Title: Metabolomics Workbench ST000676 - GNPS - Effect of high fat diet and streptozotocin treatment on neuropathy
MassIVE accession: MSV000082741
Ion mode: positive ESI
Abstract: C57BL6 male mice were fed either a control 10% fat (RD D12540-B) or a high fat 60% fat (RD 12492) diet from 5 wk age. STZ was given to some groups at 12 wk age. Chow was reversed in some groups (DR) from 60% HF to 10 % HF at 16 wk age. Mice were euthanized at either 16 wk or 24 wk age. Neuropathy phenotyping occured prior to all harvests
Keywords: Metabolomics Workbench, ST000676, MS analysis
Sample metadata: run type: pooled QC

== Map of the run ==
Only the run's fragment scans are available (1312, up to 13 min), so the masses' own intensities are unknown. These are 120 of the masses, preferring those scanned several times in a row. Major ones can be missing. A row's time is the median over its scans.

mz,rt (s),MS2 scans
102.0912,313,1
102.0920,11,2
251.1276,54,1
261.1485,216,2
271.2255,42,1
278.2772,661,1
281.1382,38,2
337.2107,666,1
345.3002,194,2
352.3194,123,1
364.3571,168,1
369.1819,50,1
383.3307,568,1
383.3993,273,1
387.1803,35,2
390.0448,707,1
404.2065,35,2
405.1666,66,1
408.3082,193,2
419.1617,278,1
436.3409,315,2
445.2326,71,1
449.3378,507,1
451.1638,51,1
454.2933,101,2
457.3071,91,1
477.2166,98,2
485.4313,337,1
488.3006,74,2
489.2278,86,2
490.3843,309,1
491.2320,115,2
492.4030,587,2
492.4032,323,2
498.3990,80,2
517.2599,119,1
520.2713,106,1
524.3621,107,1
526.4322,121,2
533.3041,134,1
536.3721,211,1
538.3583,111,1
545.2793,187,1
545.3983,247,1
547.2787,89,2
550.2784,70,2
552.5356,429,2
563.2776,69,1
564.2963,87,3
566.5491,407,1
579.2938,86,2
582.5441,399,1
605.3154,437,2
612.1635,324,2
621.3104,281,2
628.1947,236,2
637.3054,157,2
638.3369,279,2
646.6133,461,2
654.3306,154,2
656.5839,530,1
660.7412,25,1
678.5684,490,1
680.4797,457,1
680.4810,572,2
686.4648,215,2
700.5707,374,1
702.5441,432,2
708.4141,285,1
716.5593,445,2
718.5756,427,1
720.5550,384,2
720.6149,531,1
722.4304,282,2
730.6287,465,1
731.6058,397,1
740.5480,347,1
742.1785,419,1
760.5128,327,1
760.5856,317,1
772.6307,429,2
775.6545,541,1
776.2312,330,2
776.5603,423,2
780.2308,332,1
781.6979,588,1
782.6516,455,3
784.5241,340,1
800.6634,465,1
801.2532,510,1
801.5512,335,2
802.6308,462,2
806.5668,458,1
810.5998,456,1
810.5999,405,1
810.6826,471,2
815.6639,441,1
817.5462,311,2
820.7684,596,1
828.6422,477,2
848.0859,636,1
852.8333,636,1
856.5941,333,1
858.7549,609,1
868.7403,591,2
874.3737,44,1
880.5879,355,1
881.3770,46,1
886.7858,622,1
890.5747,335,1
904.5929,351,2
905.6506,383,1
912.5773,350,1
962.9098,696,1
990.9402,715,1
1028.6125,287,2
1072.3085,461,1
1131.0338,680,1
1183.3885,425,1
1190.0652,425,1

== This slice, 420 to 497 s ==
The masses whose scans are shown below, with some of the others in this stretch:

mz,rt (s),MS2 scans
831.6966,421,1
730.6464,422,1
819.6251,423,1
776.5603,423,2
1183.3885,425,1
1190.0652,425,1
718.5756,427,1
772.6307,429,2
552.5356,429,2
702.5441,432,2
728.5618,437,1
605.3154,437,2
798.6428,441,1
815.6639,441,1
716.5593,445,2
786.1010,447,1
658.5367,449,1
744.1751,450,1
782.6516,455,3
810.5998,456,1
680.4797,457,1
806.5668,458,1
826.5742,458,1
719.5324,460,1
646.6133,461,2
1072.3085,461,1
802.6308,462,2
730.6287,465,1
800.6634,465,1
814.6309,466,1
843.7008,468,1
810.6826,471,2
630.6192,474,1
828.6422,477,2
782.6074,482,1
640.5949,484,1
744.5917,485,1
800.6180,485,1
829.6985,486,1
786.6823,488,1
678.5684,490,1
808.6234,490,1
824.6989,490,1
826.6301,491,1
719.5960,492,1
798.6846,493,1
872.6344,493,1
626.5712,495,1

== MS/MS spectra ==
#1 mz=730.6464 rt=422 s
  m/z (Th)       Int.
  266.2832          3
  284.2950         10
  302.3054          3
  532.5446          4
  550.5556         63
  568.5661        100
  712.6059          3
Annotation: Tentative formulas, best first: C43H89NO5P+, score 0.37. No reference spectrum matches.

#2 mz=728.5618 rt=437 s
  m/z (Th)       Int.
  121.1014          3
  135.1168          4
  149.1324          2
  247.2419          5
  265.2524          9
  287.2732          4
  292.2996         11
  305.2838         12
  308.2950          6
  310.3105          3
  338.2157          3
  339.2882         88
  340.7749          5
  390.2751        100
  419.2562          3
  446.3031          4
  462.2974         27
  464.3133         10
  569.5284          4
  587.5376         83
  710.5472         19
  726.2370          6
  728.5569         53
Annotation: Ion formula C41H79NO7P+; adduct and structure open. Likely class: Glycerophospholipids.
Peak formulas, by exact mass:
  135.1168 = C10H15+
  247.2419 = C18H31+
  265.2524 = C18H33O+
  292.2996 = C20H38N+
  305.2838 = C21H37O+
  308.2950 = C20H38NO+
  339.2882 = C21H39O3+
  390.2751 = C20H41NO4P+
  462.2974 = C23H45NO6P+
  464.3133 = C23H47NO6P+
  569.5284 = C39H69O2+
  587.5376 = C39H71O3+
  710.5472 = C41H77NO6P+ (H2O lost)
  728.5569 = C41H79NO7P+ precursor

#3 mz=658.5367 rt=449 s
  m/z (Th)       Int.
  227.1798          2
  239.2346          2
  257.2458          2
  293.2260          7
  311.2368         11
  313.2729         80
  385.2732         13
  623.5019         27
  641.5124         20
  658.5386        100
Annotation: [M+NH4]+ of C41H68O5. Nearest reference: DG 16:0_22:6; the fit is partial.
Peak formulas, by exact mass:
  227.1798 = C17H23+
  257.2458 = C16H33O2+
  293.2260 = C22H29+
  311.2368 = C22H31O+
  313.2729 = C19H37O3+
  385.2732 = C25H37O3+
  623.5019 = C41H67O4+ (H2O + NH3 lost)
  641.5124 = C41H69O5+ (NH3 lost)
  658.5386 = C41H72NO5+ precursor

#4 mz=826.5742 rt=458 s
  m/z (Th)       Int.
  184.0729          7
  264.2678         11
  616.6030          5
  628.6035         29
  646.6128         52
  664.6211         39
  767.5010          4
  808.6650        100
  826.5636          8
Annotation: Tentative composition C47H82NNaO7P+. This ion alone may not settle the call.

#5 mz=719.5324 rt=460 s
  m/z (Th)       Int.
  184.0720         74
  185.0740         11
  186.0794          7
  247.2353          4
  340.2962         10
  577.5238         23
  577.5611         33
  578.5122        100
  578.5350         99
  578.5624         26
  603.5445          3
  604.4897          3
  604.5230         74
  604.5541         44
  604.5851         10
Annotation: Tentative composition C38H76N2O8P+.
Peak formulas, by exact mass:
  184.0720 = C5H15NO4P+
  578.5122 = C36H68NO4+

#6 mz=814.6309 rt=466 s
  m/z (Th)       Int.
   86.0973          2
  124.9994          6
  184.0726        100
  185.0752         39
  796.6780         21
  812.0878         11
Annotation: [M+H]+ of PC 38:2, C46H88NO8P (rule-based lipid annotation).
Peak formulas, by exact mass:
  124.9994 = C2H6O4P+
  184.0726 = C5H15NO4P+

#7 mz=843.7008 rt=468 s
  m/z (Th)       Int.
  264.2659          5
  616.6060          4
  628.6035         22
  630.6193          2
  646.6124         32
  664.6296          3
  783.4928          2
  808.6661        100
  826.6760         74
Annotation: [M+NH4]+ of HexCer 42:2;O3, C48H91NO9.
Peak formulas, by exact mass:
  646.6124 = C42H80NO3+
  808.6661 = C48H90NO8+ (H2O + NH3 lost)
  826.6760 = C48H92NO9+ (NH3 lost)

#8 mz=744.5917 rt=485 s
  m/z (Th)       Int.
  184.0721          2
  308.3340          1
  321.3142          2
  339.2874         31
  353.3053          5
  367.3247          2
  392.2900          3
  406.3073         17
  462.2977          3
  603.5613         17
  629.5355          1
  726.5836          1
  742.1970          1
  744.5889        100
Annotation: C42H83NO7P+; most likely C42H82NO7P as [M+H]+. No structure assigned. Likely class: Glycerophospholipids.
Peak formulas, by exact mass:
  184.0721 = C5H15NO4P+
  321.3142 = C22H41O+
  339.2874 = C21H39O3+
  353.3053 = C22H41O3+
  392.2900 = C20H43NO4P+
  462.2977 = C23H45NO6P+
  744.5889 = C42H83NO7P+ precursor

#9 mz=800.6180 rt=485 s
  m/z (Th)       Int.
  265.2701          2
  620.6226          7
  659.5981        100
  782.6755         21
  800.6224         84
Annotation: PE 40:2, C45H86NO8P, [M+H]+; phosphatidylethanolamine by its class-specific fragments.
Peak formulas, by exact mass:
  659.5981 = C43H79O4+
  800.6224 = C45H87NO8P+ precursor

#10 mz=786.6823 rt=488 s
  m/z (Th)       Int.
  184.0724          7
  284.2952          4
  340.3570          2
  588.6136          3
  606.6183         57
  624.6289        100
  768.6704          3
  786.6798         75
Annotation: [M+H]+ of HexCer 40:0;O2, C46H91NO8; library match, given at the level the spectrum supports. Only the total of carbons and double bonds is known.
Peak formulas, by exact mass:
  284.2952 = C18H38NO+
  340.3570 = C22H46NO+
  606.6183 = C40H80NO2+
  624.6289 = C40H82NO3+
  786.6798 = C46H92NO8+ precursor

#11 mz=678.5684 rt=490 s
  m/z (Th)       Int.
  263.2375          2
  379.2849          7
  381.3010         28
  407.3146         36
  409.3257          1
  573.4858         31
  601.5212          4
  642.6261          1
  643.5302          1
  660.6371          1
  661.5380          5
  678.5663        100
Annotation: C41H76NO6+; most likely C41H72O6 as [M+NH4]+. No structure assigned.
Peak formulas, by exact mass:
  263.2375 = C18H31O+
  379.2849 = C23H39O4+
  381.3010 = C23H41O4+
  407.3146 = C25H43O4+
  573.4858 = C37H65O4+
  601.5212 = C39H69O4+ (C2H7NO2 lost)
  661.5380 = C41H73O6+ (NH3 lost)
  678.5663 = C41H76NO6+ precursor

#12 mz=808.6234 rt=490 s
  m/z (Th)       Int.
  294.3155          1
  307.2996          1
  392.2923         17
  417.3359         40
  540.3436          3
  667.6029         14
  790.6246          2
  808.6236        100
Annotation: C47H87NO7P+; most likely C47H86NO7P as [M+H]+. No structure assigned. Likely class: Glycerophospholipids.
Peak formulas, by exact mass:
  417.3359 = C27H45O3+
  540.3436 = C29H51NO6P+
  667.6029 = C45H79O3+
  808.6236 = C47H87NO7P+ precursor

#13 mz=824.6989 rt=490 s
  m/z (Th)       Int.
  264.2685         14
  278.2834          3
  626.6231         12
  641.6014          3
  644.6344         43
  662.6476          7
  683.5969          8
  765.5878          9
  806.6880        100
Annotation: [M+H]+ of HexCer 43:2;O2, C49H93NO8.
Peak formulas, by exact mass:
  264.2685 = C18H34N+
  626.6231 = C43H80NO+
  644.6344 = C43H82NO2+
  806.6880 = C49H92NO7+ (H2O lost)

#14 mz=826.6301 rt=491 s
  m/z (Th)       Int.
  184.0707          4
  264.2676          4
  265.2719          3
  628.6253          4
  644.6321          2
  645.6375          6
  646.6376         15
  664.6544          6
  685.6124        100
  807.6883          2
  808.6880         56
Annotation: phosphatidylethanolamine; PE 42:3; C47H88NO8P; [M+H]+.
Peak formulas, by exact mass:
  264.2676 = C18H34N+
  628.6253 = C39H82NO4+
  685.6124 = C45H81O4+

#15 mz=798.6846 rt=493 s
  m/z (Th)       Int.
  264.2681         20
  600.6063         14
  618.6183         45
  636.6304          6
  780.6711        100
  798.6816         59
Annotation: C47H92NO8+; most likely C47H91NO8 as [M+H]+. No structure assigned. Likely class: Sphingolipids.
Peak formulas, by exact mass:
  264.2681 = C18H34N+
  600.6063 = C41H78NO+
  618.6183 = C41H80NO2+
  636.6304 = C41H82NO3+
  780.6711 = C47H90NO7+ (H2O lost)
  798.6816 = C47H92NO8+ precursor

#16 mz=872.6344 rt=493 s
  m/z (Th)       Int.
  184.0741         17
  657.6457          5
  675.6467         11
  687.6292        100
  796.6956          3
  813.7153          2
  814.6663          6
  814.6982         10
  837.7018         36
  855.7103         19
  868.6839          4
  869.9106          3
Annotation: phosphatidylserine; PS 42:2; C48H90NO10P; [M+H]+.
Peak formulas, by exact mass:
  687.6292 = C45H83O4+

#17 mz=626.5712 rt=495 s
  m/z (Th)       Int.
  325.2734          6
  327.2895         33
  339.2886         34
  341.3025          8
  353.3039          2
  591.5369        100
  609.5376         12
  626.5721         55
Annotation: DG 17:0_18:1, C38H72O5, [M+NH4]+; diacylglycerol by its class-specific fragments. Chain lengths come from the fragments; sn-positions and double-bond positions are open.
Peak formulas, by exact mass:
  325.2734 = C20H37O3+
  327.2895 = C20H39O3+
  339.2886 = C21H39O3+
  341.3025 = C21H41O3+
  591.5369 = C38H71O4+ (H2O + NH3 lost)
  626.5721 = C38H76NO5+ precursor

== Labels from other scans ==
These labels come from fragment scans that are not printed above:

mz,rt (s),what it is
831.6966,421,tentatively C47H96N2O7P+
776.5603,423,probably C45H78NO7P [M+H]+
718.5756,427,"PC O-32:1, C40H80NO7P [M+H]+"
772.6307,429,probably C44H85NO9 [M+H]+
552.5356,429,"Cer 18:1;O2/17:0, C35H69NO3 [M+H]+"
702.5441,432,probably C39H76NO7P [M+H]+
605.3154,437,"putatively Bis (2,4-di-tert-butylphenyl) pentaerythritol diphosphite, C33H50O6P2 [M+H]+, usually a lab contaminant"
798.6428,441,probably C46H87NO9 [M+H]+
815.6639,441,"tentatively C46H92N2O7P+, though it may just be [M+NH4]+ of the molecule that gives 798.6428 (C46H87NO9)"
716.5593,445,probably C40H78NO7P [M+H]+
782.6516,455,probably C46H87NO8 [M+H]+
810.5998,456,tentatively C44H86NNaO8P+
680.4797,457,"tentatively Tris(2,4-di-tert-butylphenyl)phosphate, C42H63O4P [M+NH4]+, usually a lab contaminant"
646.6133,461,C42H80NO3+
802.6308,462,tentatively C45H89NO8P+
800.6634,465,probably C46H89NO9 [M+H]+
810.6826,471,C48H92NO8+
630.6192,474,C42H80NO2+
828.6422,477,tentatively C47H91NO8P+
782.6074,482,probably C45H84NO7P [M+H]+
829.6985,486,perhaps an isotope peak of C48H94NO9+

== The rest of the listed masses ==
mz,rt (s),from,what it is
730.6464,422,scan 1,not assigned
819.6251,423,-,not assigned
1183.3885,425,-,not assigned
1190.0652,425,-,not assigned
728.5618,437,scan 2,C41H79NO7P+
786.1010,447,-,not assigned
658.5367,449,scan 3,"tentatively DG 16:0_22:6 or an isomer, C41H68O5 [M+NH4]+"
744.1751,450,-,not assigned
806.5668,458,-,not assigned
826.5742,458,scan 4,tentatively C47H82NNaO7P+
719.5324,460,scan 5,tentatively C38H76N2O8P+
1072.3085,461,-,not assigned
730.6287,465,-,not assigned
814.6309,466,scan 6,"PC 38:2, C46H88NO8P [M+H]+"
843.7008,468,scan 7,"HexCer 42:2;O3, C48H91NO9 [M+NH4]+"
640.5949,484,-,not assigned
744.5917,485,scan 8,probably C42H82NO7P [M+H]+
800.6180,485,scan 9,"PE 40:2, C45H86NO8P [M+H]+"
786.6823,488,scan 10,"putatively HexCer 40:0;O2, C46H91NO8 [M+H]+"
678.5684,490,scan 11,probably C41H72O6 [M+NH4]+
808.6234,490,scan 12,probably C47H86NO7P [M+H]+
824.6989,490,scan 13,"HexCer 43:2;O2, C49H93NO8 [M+H]+"
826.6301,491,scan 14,"PE 42:3, C47H88NO8P [M+H]+"
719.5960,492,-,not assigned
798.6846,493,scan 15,probably C47H91NO8 [M+H]+
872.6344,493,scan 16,"PS 42:2, C48H90NO10P [M+H]+"
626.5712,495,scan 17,"DG 17:0_18:1, C38H72O5 [M+NH4]+"